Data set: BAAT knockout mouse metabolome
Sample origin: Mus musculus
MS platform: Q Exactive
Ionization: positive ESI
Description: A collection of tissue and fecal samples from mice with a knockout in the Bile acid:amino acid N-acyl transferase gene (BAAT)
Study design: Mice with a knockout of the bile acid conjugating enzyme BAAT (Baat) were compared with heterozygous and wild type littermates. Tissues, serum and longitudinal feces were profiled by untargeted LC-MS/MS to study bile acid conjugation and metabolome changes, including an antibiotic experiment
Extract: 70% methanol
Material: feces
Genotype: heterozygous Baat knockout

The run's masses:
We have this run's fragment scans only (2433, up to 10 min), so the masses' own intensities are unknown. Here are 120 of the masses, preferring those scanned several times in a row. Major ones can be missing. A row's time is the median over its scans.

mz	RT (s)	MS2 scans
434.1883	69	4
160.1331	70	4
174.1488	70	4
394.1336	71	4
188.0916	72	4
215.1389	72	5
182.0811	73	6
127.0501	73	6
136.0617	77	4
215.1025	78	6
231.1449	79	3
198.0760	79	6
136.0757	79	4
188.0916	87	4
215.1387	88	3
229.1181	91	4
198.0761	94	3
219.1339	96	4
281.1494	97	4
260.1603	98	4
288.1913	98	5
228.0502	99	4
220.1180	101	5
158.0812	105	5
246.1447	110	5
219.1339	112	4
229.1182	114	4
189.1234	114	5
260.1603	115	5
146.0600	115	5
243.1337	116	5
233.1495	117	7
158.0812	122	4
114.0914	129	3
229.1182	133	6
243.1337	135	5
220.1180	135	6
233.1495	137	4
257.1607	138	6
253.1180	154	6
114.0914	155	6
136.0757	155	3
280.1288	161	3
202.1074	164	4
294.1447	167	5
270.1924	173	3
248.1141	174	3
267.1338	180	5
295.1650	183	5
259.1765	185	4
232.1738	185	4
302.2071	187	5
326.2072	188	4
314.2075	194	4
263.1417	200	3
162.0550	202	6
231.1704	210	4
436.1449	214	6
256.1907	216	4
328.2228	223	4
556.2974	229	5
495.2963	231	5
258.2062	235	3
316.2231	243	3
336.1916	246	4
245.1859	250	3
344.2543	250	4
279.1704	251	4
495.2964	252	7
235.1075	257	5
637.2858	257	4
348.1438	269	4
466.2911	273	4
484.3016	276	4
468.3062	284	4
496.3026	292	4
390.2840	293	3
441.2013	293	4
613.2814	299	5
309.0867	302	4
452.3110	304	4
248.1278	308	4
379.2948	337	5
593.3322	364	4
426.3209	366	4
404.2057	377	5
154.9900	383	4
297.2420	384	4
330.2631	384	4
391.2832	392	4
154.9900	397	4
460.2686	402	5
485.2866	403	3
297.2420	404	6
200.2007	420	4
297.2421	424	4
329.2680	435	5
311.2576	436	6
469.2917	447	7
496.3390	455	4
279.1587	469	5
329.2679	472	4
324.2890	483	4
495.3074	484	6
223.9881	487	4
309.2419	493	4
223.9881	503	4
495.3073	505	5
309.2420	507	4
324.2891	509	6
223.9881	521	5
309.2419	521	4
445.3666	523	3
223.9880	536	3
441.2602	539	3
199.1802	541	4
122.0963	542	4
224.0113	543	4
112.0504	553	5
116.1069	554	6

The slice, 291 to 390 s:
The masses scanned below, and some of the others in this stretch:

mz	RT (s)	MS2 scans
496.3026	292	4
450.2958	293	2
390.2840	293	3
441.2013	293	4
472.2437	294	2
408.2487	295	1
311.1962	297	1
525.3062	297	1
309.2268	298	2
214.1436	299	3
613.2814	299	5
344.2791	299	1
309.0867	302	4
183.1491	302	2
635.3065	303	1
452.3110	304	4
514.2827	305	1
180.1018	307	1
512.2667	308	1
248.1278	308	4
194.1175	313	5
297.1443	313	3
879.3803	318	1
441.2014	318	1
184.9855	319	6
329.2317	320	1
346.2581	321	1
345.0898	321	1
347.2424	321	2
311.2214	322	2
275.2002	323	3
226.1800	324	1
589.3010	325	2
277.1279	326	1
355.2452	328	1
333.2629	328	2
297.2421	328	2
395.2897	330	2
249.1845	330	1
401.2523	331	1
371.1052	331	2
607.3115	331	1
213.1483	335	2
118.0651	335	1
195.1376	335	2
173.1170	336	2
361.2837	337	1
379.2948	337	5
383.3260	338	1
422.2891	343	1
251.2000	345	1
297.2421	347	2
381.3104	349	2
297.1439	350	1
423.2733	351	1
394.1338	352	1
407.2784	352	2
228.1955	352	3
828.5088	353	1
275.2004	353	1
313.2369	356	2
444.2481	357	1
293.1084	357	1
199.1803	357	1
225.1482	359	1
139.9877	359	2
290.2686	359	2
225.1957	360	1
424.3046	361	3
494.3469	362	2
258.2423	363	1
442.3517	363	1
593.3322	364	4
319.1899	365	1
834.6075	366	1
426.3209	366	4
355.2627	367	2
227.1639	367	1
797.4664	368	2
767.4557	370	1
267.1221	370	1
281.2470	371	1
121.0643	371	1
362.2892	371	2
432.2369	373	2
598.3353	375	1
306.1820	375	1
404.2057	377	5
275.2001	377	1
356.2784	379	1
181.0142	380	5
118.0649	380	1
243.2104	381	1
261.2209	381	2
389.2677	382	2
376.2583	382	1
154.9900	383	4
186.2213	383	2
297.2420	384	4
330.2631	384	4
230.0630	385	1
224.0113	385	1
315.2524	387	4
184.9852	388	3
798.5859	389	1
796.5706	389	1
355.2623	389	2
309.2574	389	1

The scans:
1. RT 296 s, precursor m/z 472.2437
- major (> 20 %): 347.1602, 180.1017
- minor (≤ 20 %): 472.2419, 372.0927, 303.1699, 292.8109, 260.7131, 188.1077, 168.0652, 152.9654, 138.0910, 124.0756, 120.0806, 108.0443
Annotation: Best ion formula, uncertain: C25H34N3O6+. Another ion of the same compound would help confirm this. Confidence 0.74.
Peak assignments:
- 108.0443 C6H6NO+
- 124.0756 C7H10NO+
- 138.0910 C8H12NO+
- 168.0652 C8H10NO3+
- 180.1017 C10H14NO2+
- 303.1699 C17H23N2O3+
- 347.1602 C18H23N2O5+
- 472.2419 C25H34N3O6+ (precursor)

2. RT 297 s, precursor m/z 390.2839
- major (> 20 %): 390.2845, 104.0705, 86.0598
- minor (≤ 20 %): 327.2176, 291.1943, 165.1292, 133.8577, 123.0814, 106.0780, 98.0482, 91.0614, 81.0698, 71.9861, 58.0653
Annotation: Best ion formula, uncertain: C20H40NO6+. This scan alone may not settle the call. Confidence 0.73.
Peak assignments:
- 58.0653 C3H8N+
- 81.0698 C6H9+
- 86.0598 C4H8NO+
- 104.0705 C4H10NO2+
- 291.1943 C18H27O3+
- 390.2845 C20H40NO6+ (precursor)

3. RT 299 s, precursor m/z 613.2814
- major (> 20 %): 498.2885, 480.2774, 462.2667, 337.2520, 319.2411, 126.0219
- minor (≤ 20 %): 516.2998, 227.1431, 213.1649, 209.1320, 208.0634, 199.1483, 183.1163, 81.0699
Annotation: Composition C26H49N2O10S2+; not identified further. Confidence 0.97.
Peak assignments:
- 81.0699 C6H9+
- 126.0219 C2H8NO3S+
- 183.1163 C14H15+
- 199.1483 C15H19+
- 208.0634 C7H14NO4S+
- 227.1431 C16H19O+
- 516.2998 C26H46NO7S+

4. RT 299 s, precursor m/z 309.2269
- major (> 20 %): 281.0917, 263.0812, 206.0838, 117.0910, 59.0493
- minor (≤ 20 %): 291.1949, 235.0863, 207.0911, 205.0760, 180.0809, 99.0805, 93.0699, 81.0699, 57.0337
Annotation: C15H33O6+; most likely C15H32O6 as [M+H]+. No structure assigned.

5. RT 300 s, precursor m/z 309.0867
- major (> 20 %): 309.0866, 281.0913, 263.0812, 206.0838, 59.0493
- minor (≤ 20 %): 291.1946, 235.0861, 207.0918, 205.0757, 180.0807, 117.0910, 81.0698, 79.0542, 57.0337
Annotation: Likely Flazin, O=C(O)c1cc2c([nH]c3ccccc32)c(-c2ccc(CO)o2)n1 (C17H12N2O4, [M+H]+). Confidence 0.71. Class: Harmala alkaloids.
Candidates for C17H12N2O4 [M+H]+, with the chance of each:
- 0.71 Flazin, O=C(O)c1cc2c([nH]c3ccccc32)c(-c2ccc(CO)o2)n1
- 0.29 none of these
Peak assignments:
- 57.0337 C3H5O+
- 79.0542 C6H7+
- 180.0807 C13H10N+
- 205.0757 C14H9N2+
- 206.0838 C14H10N2+•
- 207.0918 C14H11N2+
- 235.0861 C15H11N2O+
- 263.0812 C16H11N2O2+
- 281.0913 C16H13N2O3+
- 309.0866 C17H13N2O4+ (precursor)

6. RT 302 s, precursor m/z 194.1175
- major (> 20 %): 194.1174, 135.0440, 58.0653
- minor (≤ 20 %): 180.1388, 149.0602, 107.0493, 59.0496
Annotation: Tentatively (4-carboxyphenyl)methyl-trimethylazanium, C[N+](C)(C)Cc1ccc(C(=O)O)cc1 (C11H16NO2, [M]+). Confidence 0.57.
Candidates for C11H16NO2 [M]+, with the chance of each:
- 0.57 (4-carboxyphenyl)methyl-trimethylazanium, C[N+](C)(C)Cc1ccc(C(=O)O)cc1
- 0.06 (3-carboxyphenyl)methyl-trimethylazanium, C[N+](C)(C)Cc1cccc(C(=O)O)c1
- 0.37 none of these
Peak assignments:
- 58.0653 C3H8N+
- 107.0493 C7H7O+
- 135.0440 C8H7O2+
- 149.0602 C9H9O2+
- 194.1174 C11H16NO2+ (precursor)

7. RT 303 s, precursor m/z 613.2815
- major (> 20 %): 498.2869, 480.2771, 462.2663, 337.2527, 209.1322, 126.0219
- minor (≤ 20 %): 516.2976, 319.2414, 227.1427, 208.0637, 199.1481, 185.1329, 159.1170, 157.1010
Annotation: Composition C26H49N2O10S2+; not identified further. Confidence 0.97.
Peak assignments:
- 126.0219 C2H8NO3S+
- 157.1010 C12H13+
- 159.1170 C12H15+
- 185.1329 C14H17+
- 199.1481 C15H19+
- 208.0637 C7H14NO4S+
- 227.1427 C16H19O+
- 516.2976 C26H46NO7S+

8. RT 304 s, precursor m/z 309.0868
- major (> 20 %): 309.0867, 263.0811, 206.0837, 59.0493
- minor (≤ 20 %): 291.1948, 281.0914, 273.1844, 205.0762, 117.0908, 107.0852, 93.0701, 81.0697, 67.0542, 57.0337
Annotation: Likely Flazin, O=C(O)c1cc2c([nH]c3ccccc32)c(-c2ccc(CO)o2)n1 (C17H12N2O4, [M+H]+). Confidence 0.71.
Candidates for C17H12N2O4 [M+H]+, with the chance of each:
- 0.71 Flazin, O=C(O)c1cc2c([nH]c3ccccc32)c(-c2ccc(CO)o2)n1
- 0.29 none of these
Peak assignments:
- 57.0337 C3H5O+
- 67.0542 C5H7+
- 205.0762 C14H9N2+
- 206.0837 C14H10N2+•
- 263.0811 C16H11N2O2+
- 281.0914 C16H13N2O3+
- 309.0867 C17H13N2O4+ (precursor)

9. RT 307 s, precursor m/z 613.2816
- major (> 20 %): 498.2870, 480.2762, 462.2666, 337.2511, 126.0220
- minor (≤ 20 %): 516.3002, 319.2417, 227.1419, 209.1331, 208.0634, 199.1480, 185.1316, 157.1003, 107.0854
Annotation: Composition C26H49N2O10S2+; not identified further. Confidence 0.97.
Peak assignments:
- 107.0854 C8H11+
- 126.0220 C2H8NO3S+
- 157.1003 C12H13+
- 185.1316 C14H17+
- 199.1480 C15H19+
- 208.0634 C7H14NO4S+
- 209.1331 C16H17+
- 227.1419 C16H19O+
- 516.3002 C26H46NO7S+

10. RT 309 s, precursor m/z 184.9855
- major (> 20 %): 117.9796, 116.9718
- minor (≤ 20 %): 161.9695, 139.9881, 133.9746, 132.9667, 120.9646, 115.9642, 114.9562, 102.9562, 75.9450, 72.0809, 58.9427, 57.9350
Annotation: Reads as inorganic or metal-containing ion. Confidence 0.80.

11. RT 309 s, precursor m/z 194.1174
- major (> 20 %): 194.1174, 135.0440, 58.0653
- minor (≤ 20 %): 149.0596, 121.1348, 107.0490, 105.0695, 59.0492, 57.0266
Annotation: Tentatively (4-carboxyphenyl)methyl-trimethylazanium, C[N+](C)(C)Cc1ccc(C(=O)O)cc1 (C11H16NO2, [M]+). Confidence 0.57.
Candidates for C11H16NO2 [M]+, with the chance of each:
- 0.57 (4-carboxyphenyl)methyl-trimethylazanium, C[N+](C)(C)Cc1ccc(C(=O)O)cc1
- 0.06 (3-carboxyphenyl)methyl-trimethylazanium, C[N+](C)(C)Cc1cccc(C(=O)O)c1
- 0.37 none of these
Peak assignments:
- 58.0653 C3H8N+
- 59.0492 C3H7O+
- 107.0490 C7H7O+
- 135.0440 C8H7O2+
- 149.0596 C9H9O2+
- 194.1174 C11H16NO2+ (precursor)

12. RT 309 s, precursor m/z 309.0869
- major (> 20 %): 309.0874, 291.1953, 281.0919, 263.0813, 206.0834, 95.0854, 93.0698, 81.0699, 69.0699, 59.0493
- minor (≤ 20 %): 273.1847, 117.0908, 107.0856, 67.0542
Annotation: Tentatively Flazin, O=C(O)c1cc2c([nH]c3ccccc32)c(-c2ccc(CO)o2)n1 (C17H12N2O4, [M+H]+).

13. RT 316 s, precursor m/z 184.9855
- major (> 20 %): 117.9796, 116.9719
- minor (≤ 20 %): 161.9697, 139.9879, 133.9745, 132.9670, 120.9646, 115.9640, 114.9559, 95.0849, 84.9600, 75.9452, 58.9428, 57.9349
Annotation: Reads as inorganic or metal-containing ion. Confidence 0.80.

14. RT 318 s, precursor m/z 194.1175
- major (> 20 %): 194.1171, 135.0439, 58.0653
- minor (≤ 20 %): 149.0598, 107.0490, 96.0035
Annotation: Tentatively (4-carboxyphenyl)methyl-trimethylazanium, C[N+](C)(C)Cc1ccc(C(=O)O)cc1 (C11H16NO2, [M]+). Confidence 0.58.
Candidates for C11H16NO2 [M]+, with the chance of each:
- 0.58 (4-carboxyphenyl)methyl-trimethylazanium, C[N+](C)(C)Cc1ccc(C(=O)O)cc1
- 0.06 (3-carboxyphenyl)methyl-trimethylazanium, C[N+](C)(C)Cc1cccc(C(=O)O)c1
- 0.36 none of these
Peak assignments:
- 58.0653 C3H8N+
- 107.0490 C7H7O+
- 135.0439 C8H7O2+
- 149.0598 C9H9O2+
- 194.1171 C11H16NO2+ (precursor)

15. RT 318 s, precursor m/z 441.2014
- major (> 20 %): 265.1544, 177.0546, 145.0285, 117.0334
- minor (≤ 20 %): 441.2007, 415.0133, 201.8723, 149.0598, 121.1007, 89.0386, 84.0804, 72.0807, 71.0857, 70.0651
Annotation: Likely Diferuloyl putrescine, COc1cc(C=CC(=O)NCCCCNC(=O)C=Cc2ccc(O)c(OC)c2)ccc1O (C24H28N2O6, [M+H]+). Confidence 0.86. Class: Cinnamic acids and derivatives.
Candidates for C24H28N2O6 [M+H]+, with the chance of each:
- 0.86 Diferuloyl putrescine, COc1cc(C=CC(=O)NCCCCNC(=O)C=Cc2ccc(O)c(OC)c2)ccc1O
- 0.14 none of these
Peak assignments:
- 84.0804 C5H10N+
- 89.0386 C7H5+
- 117.0334 C8H5O+
- 145.0285 C9H5O2+
- 149.0598 C9H9O2+ (piece *C=Cc1ccc(O)c(OC)c1)
- 177.0546 C10H9O3+ feruloyl acylium
- 265.1544 C14H21N2O3+ (piece *NCCCCNC(=O)C=Cc1ccc(O)c(OC)c1)
- 441.2007 C24H29N2O6+ (precursor)

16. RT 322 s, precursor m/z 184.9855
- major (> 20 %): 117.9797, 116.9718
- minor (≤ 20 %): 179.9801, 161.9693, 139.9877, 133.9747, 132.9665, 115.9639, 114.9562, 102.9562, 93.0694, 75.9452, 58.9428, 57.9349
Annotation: Reads as inorganic or metal-containing ion. Confidence 0.80.

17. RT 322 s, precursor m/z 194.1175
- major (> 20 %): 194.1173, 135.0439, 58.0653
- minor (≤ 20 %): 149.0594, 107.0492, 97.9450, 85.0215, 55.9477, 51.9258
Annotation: Tentatively (4-carboxyphenyl)methyl-trimethylazanium, C[N+](C)(C)Cc1ccc(C(=O)O)cc1 (C11H16NO2, [M]+). Confidence 0.57.
Candidates for C11H16NO2 [M]+, with the chance of each:
- 0.57 (4-carboxyphenyl)methyl-trimethylazanium, C[N+](C)(C)Cc1ccc(C(=O)O)cc1
- 0.06 (3-carboxyphenyl)methyl-trimethylazanium, C[N+](C)(C)Cc1cccc(C(=O)O)c1
- 0.37 none of these
Peak assignments:
- 58.0653 C3H8N+
- 107.0492 C7H7O+
- 135.0439 C8H7O2+
- 149.0594 C9H9O2+
- 194.1173 C11H16NO2+ (precursor)

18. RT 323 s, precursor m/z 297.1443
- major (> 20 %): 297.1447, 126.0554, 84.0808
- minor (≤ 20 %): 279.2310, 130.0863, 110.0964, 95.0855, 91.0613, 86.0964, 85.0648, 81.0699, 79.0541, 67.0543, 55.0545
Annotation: Best ion formula, uncertain: C14H21N2O5+. Confidence 0.57.
Candidates for C14H20N2O5 [M+H]+, with the chance of each:
- 0.09 CC(=O)NC(CCCCn1ccc(=O)c(O)c1C)C(=O)O (in silico)
- 0.04 CC(=O)NC(CCCCn1cc(O)c(=O)cc1C)C(=O)O (in silico)
- 0.87 none of these
Peak assignments:
- 55.0545 C4H7+
- 67.0543 C5H7+
- 79.0541 C6H7+
- 81.0699 C6H9+
- 84.0808 C5H10N+
- 85.0648 C5H9O+
- 86.0964 C5H12N+
- 95.0855 C7H11+
- 110.0964 C7H12N+
- 126.0554 C6H8NO2+
- 130.0863 C6H12NO2+
- 297.1447 C14H21N2O5+ (precursor)

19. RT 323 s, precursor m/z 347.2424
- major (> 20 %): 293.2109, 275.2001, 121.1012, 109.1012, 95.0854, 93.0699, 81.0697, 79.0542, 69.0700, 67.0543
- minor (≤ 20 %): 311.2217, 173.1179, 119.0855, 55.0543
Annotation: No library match. Formula: undetermined. Precursor loses 2 H2O to 311.2217, 3 H2O to 293.2109. Small ions: 121.1012 C9H13+, 119.0855 C9H11+, 109.1012 C8H13+, 95.0854 C7H11+, 93.0699 C7H9+, 81.0697 C6H9+, 79.0542 C6H7+, 69.0700 C5H9+, 67.0543 C5H7+, 55.0543 C4H7+.

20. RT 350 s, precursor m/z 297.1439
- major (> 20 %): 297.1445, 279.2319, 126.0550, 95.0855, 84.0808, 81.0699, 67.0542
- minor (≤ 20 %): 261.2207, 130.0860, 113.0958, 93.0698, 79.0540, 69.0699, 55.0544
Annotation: Best ion formula, uncertain: C14H21N2O5+. Confidence 0.57.
Candidates for C14H20N2O5 [M+H]+, with the chance of each:
- 0.09 CC(=O)NC(CCCCn1ccc(=O)c(O)c1C)C(=O)O (in silico)
- 0.04 CC(=O)NC(CCCCn1cc(O)c(=O)cc1C)C(=O)O (in silico)
- 0.87 none of these
Peak assignments:
- 55.0544 C4H7+
- 67.0542 C5H7+
- 69.0699 C5H9+
- 79.0540 C6H7+
- 81.0699 C6H9+
- 84.0808 C5H10N+
- 93.0698 C7H9+
- 95.0855 C7H11+
- 113.0958 C7H13O+
- 126.0550 C6H8NO2+
- 130.0860 C6H12NO2+
- 297.1445 C14H21N2O5+ (precursor)

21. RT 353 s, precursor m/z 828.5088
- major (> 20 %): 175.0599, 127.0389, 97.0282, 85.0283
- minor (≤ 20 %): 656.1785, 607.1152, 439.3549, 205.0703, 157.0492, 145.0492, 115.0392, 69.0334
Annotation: C43H74NO14+; most likely C43H70O14 as [M+NH4]+. No structure assigned. Confidence 0.86.
Peak assignments:
- 69.0334 C4H5O+
- 85.0283 C4H5O2+
- 97.0282 C5H5O2+
- 115.0392 C5H7O3+
- 127.0389 C6H7O3+
- 145.0492 C6H9O4+
- 157.0492 C7H9O4+
- 175.0599 C7H11O5+
- 205.0703 C8H13O6+
- 439.3549 C30H47O2+

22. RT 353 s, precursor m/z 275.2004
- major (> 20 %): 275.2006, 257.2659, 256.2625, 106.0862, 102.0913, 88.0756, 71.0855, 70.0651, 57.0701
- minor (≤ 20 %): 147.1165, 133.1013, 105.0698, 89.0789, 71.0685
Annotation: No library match. Formula: undetermined. Small ions: 147.1165 C11H15+, 133.1013 C10H13+, 105.0698 C8H9+, 71.0855 C5H11+, 70.0651 C4H8N+, 57.0701 C4H9+.

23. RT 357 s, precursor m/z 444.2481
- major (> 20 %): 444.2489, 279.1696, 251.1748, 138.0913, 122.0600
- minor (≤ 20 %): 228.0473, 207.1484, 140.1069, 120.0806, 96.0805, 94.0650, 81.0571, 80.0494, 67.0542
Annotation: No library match. Tentative formulas, best first: C24H34N3O5+ 0.67. The first would be C24H33N3O5 as [M+H]+. If C24H34N3O5+: assigned ions: 279.1696 C15H23N2O3+, 251.1748 C14H23N2O2+, 207.1484 C12H19N2O+, 140.1069 C8H14NO+, 138.0913 C8H12NO+, 122.0600 C7H8NO+, 120.0806 C8H10N+, 96.0805 C6H10N+, 94.0650 C6H8N+, 80.0494 C5H6N+, 67.0542 C5H7+.

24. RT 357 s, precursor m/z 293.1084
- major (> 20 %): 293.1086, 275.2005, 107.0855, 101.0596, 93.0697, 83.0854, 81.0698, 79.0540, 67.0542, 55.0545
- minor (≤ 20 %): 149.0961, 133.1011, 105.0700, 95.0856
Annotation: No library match. Formula: undetermined. Small ions: 93.0697 C7H9+, 83.0854 C6H11+, 81.0698 C6H9+, 79.0540 C6H7+, 67.0542 C5H7+, 55.0545 C4H7+.

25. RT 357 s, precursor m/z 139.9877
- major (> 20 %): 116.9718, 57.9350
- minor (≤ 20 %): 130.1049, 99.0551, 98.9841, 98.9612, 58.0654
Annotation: Reads as inorganic or metal-containing ion. This scan alone may not settle the call. Confidence 0.78.

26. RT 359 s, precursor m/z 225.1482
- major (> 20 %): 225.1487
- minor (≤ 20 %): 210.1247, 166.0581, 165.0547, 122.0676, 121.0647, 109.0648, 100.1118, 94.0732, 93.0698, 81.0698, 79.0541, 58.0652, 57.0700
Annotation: C13H21O3+; most likely C13H20O3 as [M+H]+. No structure assigned. Confidence 0.82.
Peak assignments:
- 57.0700 C4H9+
- 79.0541 C6H7+
- 81.0698 C6H9+
- 93.0698 C7H9+
- 109.0648 C7H9O+
- 121.0647 C8H9O+
- 210.1247 C12H18O3+•
- 225.1487 C13H21O3+ (precursor)

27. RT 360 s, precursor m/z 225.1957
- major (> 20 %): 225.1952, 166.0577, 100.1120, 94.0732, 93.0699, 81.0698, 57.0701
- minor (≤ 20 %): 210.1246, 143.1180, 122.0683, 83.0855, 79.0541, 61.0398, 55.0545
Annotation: Composition C13H25N2O+; not identified further. Confidence 0.94.
Peak assignments:
- 55.0545 C4H7+
- 57.0701 C4H9+
- 79.0541 C6H7+
- 81.0698 C6H9+
- 83.0855 C6H11+
- 93.0699 C7H9+
- 100.1120 C6H14N+
- 143.1180 C7H15N2O+
- 225.1952 C13H25N2O+ (precursor)

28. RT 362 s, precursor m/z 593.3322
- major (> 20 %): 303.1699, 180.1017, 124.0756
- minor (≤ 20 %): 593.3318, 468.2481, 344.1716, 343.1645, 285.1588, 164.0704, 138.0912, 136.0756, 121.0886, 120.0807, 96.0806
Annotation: Likely Urobilinogen, CCC1=C(C)C(Cc2[nH]c(Cc3[nH]c(CC4NC(=O)C(C)=C4CC)c(C)c3CCC(=O)O)c(CCC(=O)O)c2C)NC1=O (C33H44N4O6, [M+H]+). Confidence 0.71.
Candidates for C33H44N4O6 [M+H]+, with the chance of each:
- 0.71 Urobilinogen, CCC1=C(C)C(Cc2[nH]c(Cc3[nH]c(CC4NC(=O)C(C)=C4CC)c(C)c3CCC(=O)O)c(CCC(=O)O)c2C)NC1=O
- 0.06 CCC1=C(C)C(Cc2[nH]c(Cc3[nH]c(CC4NC(=O)C(CC)=C4C)c(C)c3CCC(=O)O)c(CCC(=O)O)c2C)NC1=O
- 0.23 none of these
Peak assignments:
- 120.0807 C8H10N+
- 124.0756 C7H10NO+
- 136.0756 C8H10NO+
- 138.0912 C8H12NO+
- 164.0704 C9H10NO2+
- 180.1017 C10H14NO2+
- 303.1699 C17H23N2O3+
- 343.1645 C19H23N2O4+
- 468.2481 C26H34N3O5+
- 593.3318 C33H45N4O6+ (precursor)

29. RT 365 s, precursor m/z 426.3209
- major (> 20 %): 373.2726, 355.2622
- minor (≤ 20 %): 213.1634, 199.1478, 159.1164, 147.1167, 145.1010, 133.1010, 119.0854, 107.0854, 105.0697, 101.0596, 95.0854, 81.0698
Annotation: cholic acid, C24H40O5, [M+NH4]+, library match (level 2). SMILES C1CC2C3C(O)CC4CC(O)CCC4(C)C3CC(O)C2(C)C1C(C)CCC(=O)O.
Peak assignments:
- 81.0698 C6H9+
- 95.0854 C7H11+
- 101.0596 C5H9O2+ (piece *C(C)CCC(=O)O)
- 105.0697 C8H9+
- 107.0854 C8H11+
- 119.0854 C9H11+
- 133.1010 C10H13+
- 145.1010 C11H13+
- 147.1167 C11H15+
- 159.1164 C12H15+
- 199.1478 C15H19+
- 213.1634 C16H21+
- 355.2622 C24H35O2+
- 373.2726 C24H37O3+

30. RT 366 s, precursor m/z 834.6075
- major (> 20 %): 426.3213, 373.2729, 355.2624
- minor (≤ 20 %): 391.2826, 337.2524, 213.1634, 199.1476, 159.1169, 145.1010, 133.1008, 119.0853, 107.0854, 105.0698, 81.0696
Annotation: Comes out with scan 29, and together they fit one molecule, C24H40O5, as [M+NH4]+ there and [2M+NH4]+ here. Tentatively cholic acid, CC(CCC(=O)O)C1CCC2C3C(O)CC4CC(O)CCC4(C)C3CC(O)C12C (C24H40O5, [2M+NH4]+). Another ion of the same compound would help confirm this. Confidence 0.53.
Peak assignments:
- 81.0696 C6H9+
- 105.0698 C8H9+
- 107.0854 C8H11+
- 119.0853 C9H11+
- 133.1008 C10H13+
- 145.1010 C11H13+
- 159.1169 C12H15+
- 199.1476 C15H19+
- 213.1634 C16H21+
- 337.2524 C24H33O+
- 355.2624 C24H35O2+
- 373.2729 C24H37O3+
- 391.2826 C24H39O4+
- 426.3213 C24H44NO5+

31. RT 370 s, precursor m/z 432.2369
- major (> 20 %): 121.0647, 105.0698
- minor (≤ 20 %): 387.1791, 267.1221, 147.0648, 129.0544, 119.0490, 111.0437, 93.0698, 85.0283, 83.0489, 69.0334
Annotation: Best ion formula, uncertain: C24H34NO6+. Confidence 0.85.
Peak assignments:
- 69.0334 C4H5O+
- 93.0698 C7H9+
- 105.0698 C8H9+
- 121.0647 C8H9O+
- 267.1221 C14H19O5+
- 387.1791 C22H27O6+

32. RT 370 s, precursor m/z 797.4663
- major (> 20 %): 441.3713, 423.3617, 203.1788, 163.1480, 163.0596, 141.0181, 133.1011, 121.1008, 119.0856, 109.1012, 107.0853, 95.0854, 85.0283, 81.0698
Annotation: Tentatively Soyasaponin III, CC1(C)CC(O)C2(C)CCC3(C)C(=CCC4C5(C)CCC(OC6OC(C(=O)O)C(O)C(O)C6OC6OC(CO)C(O)C(O)C6O)C(C)(CO)C5CCC43C)C2C1 or a related isomer (C42H68O14, [M+H]+). Confidence 0.52.
Candidates for C42H68O14 [M+H]+, with the chance of each:
- 0.29 Soyasaponin III, CC1(C)CC(O)C2(C)CCC3(C)C(=CCC4C5(C)CCC(OC6OC(C(=O)O)C(O)C(O)C6OC6OC(CO)C(O)C(O)C6O)C(C)(CO)C5CCC43C)C2C1
- 0.71 none of these
Peak assignments:
- 81.0698 C6H9+
- 85.0283 C4H5O2+
- 95.0854 C7H11+
- 107.0853 C8H11+
- 109.1012 C8H13+
- 119.0856 C9H11+
- 121.1008 C9H13+
- 133.1011 C10H13+
- 141.0181 C6H5O4+
- 163.0596 C6H11O5+
- 163.1480 C12H19+
- 203.1788 C15H23+
- 423.3617 C30H47O+
- 441.3713 C30H49O2+

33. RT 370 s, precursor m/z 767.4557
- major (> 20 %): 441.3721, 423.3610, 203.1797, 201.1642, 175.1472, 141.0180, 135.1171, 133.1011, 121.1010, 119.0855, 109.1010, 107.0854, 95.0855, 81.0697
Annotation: Likely Soyasaponin IV, CC1(C)CC(O)C2(C)CCC3(C)C(=CCC4C5(C)CCC(OC6OC(C(=O)O)C(O)C(O)C6OC6OCC(O)C(O)C6O)C(C)(CO)C5CCC43C)C2C1 or a close isomer (C41H66O13, [M+H]+). Confidence 0.90. Class: Prenol lipids.
Candidates for C41H66O13 [M+H]+, with the chance of each:
- 0.18 Soyasaponin IV, CC1(C)CC(O)C2(C)CCC3(C)C(=CCC4C5(C)CCC(OC6OC(C(=O)O)C(O)C(O)C6OC6OCC(O)C(O)C6O)C(C)(CO)C5CCC43C)C2C1
- 0.82 none of these
Peak assignments:
- 81.0697 C6H9+
- 95.0855 C7H11+
- 107.0854 C8H11+
- 109.1010 C8H13+
- 119.0855 C9H11+
- 121.1010 C9H13+
- 133.1011 C10H13+
- 135.1171 C10H15+
- 141.0180 C6H5O4+
- 175.1472 C13H19+
- 201.1642 C15H21+
- 203.1797 C15H23+
- 423.3610 C30H47O+
- 441.3721 C30H49O2+

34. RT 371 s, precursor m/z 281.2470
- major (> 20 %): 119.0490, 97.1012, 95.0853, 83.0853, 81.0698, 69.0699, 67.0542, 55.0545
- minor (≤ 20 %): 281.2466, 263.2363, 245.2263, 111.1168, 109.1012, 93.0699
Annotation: Composition C18H33O2+; not identified further. Confidence 1.00. Class: Fatty Acyls.
Peak assignments:
- 55.0545 C4H7+
- 67.0542 C5H7+
- 69.0699 C5H9+
- 81.0698 C6H9+
- 83.0853 C6H11+
- 93.0699 C7H9+
- 95.0853 C7H11+
- 97.1012 C7H13+
- 109.1012 C8H13+
- 111.1168 C8H15+
- 245.2263 C18H29+
- 263.2363 C18H31O+
- 281.2466 C18H33O2+ (precursor)

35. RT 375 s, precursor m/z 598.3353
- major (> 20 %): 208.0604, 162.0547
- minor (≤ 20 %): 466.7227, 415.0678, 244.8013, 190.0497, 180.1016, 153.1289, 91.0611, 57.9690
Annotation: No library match. Tentative formulas, best first: C34H48NO8+ 0.11.

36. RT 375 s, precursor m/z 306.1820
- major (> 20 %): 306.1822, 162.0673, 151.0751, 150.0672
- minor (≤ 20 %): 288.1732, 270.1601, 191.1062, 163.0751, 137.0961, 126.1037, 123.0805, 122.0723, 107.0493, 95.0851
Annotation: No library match. Tentative formulas, best first: C16H24N3O3+ 0.47. Small ions: 137.0961 C9H13O+, 123.0805 C8H11O+, 107.0493 C7H7O+, 95.0851 C7H11+.

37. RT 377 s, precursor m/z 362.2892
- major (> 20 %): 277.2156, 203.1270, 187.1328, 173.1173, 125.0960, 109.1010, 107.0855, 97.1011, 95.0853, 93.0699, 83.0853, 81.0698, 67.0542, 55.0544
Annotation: C19H40NO5+; most likely C19H36O5 as [M+NH4]+. No structure assigned. Confidence 0.99.
Peak assignments:
- 55.0544 C4H7+
- 67.0542 C5H7+
- 81.0698 C6H9+
- 83.0853 C6H11+
- 93.0699 C7H9+
- 95.0853 C7H11+
- 97.1011 C7H13+
- 107.0855 C8H11+
- 109.1010 C8H13+
- 125.0960 C8H13O+
- 173.1173 C9H17O3+
- 187.1328 C10H19O3+
- 203.1270 C10H19O4+
- 277.2156 C18H29O2+

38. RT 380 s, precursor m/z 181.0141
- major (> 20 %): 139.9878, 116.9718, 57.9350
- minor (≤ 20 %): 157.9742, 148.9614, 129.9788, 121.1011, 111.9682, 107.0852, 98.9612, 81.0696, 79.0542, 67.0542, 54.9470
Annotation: Reads as inorganic or metal-containing ion. Confidence 0.80.

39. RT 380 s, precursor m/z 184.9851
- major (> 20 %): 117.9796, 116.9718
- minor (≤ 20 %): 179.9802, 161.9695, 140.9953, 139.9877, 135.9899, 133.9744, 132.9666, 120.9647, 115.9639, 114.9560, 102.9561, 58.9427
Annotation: Reads as inorganic or metal-containing ion. Confidence 0.80.

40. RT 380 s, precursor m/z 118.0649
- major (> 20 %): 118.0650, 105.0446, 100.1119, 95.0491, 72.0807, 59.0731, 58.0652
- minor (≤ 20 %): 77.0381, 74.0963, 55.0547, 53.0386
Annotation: Composition C8H8N+; not identified further.

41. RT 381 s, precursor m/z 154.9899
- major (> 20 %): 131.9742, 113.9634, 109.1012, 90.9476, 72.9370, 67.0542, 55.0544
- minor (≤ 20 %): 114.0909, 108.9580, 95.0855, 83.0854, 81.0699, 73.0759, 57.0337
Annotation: Probably not a sample metabolite as such: iron adduct ion, FeC4H7N2O+. Confidence 0.95.

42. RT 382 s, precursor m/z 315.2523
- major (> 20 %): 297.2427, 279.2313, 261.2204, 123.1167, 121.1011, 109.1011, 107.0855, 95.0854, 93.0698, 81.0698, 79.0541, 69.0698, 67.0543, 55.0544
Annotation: A weak lead: FA 18:1;O2, C18H34O4, [M+H]+. Confidence 0.55.
Peak assignments:
- 55.0544 C4H7+
- 67.0543 C5H7+
- 69.0698 C5H9+
- 79.0541 C6H7+
- 81.0698 C6H9+
- 93.0698 C7H9+
- 95.0854 C7H11+
- 107.0855 C8H11+
- 109.1011 C8H13+
- 121.1011 C9H13+
- 123.1167 C9H15+
- 261.2204 C18H29O+
- 279.2313 C18H31O2+
- 297.2427 C18H33O3+

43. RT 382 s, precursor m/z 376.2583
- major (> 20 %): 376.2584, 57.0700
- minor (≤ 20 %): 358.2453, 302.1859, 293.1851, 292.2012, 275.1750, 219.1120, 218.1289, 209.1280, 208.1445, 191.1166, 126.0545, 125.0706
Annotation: Likely CC(C)(C)C(=O)Nc1cc(NC(=O)C(C)(C)C)cc(NC(=O)C(C)(C)C)c1 (C21H33N3O3, [M+H]+). Confidence 0.75.
Candidates for C21H33N3O3 [M+H]+, with the chance of each:
- 0.75 CC(C)(C)C(=O)Nc1cc(NC(=O)C(C)(C)C)cc(NC(=O)C(C)(C)C)c1
- 0.25 none of these
Peak assignments:
- 57.0700 C4H9+ (piece *C(C)(C)C)
- 125.0706 C6H9N2O+
- 126.0545 C6H8NO2+
- 208.1445 C11H18N3O+
- 209.1280 C11H17N2O2+
- 218.1289 C12H16N3O+
- 275.1750 C16H23N2O2+ (piece *c1cc(NC(=O)C(C)(C)C)cc(NC(=O)C(C)(C)C)c1)
- 292.2012 C16H26N3O2+ (piece *Nc1cc(NC(=O)C(C)(C)C)cc(NC(=O)C(C)(C)C)c1)
- 293.1851 C16H25N2O3+
- 302.1859 C17H24N3O2+
- 376.2584 C21H34N3O3+ (precursor)

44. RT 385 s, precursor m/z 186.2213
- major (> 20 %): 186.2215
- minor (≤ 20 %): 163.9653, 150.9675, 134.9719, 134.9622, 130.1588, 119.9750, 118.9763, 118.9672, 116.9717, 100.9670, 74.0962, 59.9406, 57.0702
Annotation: Composition C12H28N+; not identified further.

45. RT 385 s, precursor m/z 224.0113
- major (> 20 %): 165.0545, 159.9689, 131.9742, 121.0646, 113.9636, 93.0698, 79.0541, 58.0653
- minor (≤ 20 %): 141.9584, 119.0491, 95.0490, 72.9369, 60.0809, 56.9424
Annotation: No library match. Formula: undetermined.

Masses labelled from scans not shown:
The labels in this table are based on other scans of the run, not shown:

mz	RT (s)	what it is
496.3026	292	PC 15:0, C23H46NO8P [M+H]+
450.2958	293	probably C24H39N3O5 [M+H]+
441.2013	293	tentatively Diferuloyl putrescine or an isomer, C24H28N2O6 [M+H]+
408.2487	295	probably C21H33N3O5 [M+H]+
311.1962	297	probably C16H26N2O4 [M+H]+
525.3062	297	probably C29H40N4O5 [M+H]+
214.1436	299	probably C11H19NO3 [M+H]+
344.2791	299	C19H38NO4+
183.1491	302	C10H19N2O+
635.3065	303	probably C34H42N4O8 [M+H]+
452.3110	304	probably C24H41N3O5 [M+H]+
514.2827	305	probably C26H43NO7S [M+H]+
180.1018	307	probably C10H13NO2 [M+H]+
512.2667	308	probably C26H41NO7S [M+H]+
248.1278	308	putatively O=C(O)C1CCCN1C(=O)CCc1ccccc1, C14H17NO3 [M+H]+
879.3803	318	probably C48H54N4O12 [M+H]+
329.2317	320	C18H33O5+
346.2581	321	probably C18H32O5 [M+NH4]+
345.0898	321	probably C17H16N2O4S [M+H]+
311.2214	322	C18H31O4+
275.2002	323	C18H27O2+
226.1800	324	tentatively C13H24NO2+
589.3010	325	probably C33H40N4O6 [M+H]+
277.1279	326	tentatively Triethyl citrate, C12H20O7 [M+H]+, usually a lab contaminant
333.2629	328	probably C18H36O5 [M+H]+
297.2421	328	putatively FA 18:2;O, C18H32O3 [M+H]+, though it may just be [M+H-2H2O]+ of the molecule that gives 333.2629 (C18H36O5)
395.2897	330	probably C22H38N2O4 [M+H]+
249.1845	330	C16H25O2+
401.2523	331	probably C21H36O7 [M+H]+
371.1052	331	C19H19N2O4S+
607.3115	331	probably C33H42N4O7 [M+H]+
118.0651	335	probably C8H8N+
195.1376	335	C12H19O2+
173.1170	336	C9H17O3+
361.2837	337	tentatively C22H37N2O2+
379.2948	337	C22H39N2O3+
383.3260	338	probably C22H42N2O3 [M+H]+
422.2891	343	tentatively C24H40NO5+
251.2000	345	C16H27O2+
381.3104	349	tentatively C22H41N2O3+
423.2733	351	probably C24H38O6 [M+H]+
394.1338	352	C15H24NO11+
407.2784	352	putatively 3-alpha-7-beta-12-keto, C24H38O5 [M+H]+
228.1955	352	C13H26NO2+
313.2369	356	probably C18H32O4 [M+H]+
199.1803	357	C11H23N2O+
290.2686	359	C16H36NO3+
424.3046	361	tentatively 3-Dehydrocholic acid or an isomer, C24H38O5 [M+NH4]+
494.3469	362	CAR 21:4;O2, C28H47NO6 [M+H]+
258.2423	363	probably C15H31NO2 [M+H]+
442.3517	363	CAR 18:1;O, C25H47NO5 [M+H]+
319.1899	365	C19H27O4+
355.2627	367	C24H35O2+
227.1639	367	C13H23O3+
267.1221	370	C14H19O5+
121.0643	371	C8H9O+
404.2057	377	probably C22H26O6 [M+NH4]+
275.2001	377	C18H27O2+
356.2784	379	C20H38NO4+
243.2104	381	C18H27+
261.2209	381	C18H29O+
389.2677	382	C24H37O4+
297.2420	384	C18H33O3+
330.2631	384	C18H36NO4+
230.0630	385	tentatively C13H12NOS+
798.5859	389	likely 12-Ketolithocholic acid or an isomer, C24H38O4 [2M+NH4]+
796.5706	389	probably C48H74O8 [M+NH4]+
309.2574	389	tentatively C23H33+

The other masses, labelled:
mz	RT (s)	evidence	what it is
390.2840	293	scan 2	tentatively C20H40NO6+
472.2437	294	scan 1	tentatively C25H34N3O6+
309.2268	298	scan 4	probably C15H32O6 [M+H]+
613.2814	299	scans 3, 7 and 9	C26H49N2O10S2+
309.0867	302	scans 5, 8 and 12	likely Flazin, C17H12N2O4 [M+H]+
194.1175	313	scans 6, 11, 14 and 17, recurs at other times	tentatively (4-carboxyphenyl)methyl-trimethylazanium, C11H16NO2 [M]+, usually a lab contaminant (perhaps background, or a peak's tail)
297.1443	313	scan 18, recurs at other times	tentatively C14H21N2O5+ (perhaps background, or a peak's tail)
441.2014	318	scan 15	likely Diferuloyl putrescine, C24H28N2O6 [M+H]+
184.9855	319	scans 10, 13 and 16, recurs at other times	probably an inorganic or metal-containing ion (perhaps background, or a peak's tail)
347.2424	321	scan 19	unlabelled
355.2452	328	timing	probably [M+Na]+ of the molecule that gives 333.2629 (C18H36O5)
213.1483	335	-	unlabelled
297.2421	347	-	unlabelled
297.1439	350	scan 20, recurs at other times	tentatively C14H21N2O5+ (perhaps background, or a peak's tail)
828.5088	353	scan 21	probably C43H70O14 [M+NH4]+
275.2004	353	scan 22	unlabelled
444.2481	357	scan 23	unlabelled
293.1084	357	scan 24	unlabelled
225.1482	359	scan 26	probably C13H20O3 [M+H]+
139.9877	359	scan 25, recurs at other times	probably an inorganic or metal-containing ion (perhaps background, or a peak's tail)
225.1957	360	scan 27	C13H25N2O+
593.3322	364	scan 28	likely Urobilinogen, C33H44N4O6 [M+H]+
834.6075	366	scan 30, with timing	probably [2M+NH4]+ of the molecule that gives 426.3209 (putatively cholic acid)
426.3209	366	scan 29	putatively cholic acid, C24H40O5 [M+NH4]+
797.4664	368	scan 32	tentatively Soyasaponin III or an isomer, C42H68O14 [M+H]+
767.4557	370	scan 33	likely Soyasaponin IV or an isomer, C41H66O13 [M+H]+
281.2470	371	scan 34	C18H33O2+
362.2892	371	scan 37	probably C19H36O5 [M+NH4]+
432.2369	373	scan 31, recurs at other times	tentatively C24H34NO6+ (perhaps background, or a peak's tail)
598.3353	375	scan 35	unlabelled
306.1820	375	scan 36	unlabelled
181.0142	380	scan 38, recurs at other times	probably an inorganic or metal-containing ion (perhaps background, or a peak's tail)
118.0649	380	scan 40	probably C8H8N+
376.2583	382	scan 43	likely CC(C)(C)C(=O)Nc1cc(NC(=O)C(C)(C)C)cc(NC(=O)C(C)(C)C)c1, C21H33N3O3 [M+H]+, usually a lab contaminant
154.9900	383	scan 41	probably an iron adduct ion
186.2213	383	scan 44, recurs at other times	probably C12H28N+ (perhaps background, or a peak's tail)
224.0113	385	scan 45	unlabelled
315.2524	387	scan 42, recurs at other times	tentatively FA 18:1;O2, C18H34O4 [M+H]+ (perhaps background, or a peak's tail)
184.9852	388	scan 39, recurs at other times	probably an inorganic or metal-containing ion (perhaps background, or a peak's tail)
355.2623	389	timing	probably [M+H-2H2O]+ of the molecule that gives 798.5859 (likely 12-Ketolithocholic acid or an isomer)

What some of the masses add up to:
- At 328 s, 2 masses probably come from one molecule, C18H36O5: 333.2629 [M+H]+ and 355.2452 [M+Na]+.
- At 366 s, 2 masses probably come from one molecule, putatively cholic acid (C24H40O5): 426.3209 [M+NH4]+ and 834.6075 [2M+NH4]+.
- At 389 s, 2 masses probably come from one molecule, likely 12-Ketolithocholic acid or an isomer (C24H38O4): 798.5859 [2M+NH4]+ and 355.2623 [M+H-2H2O]+.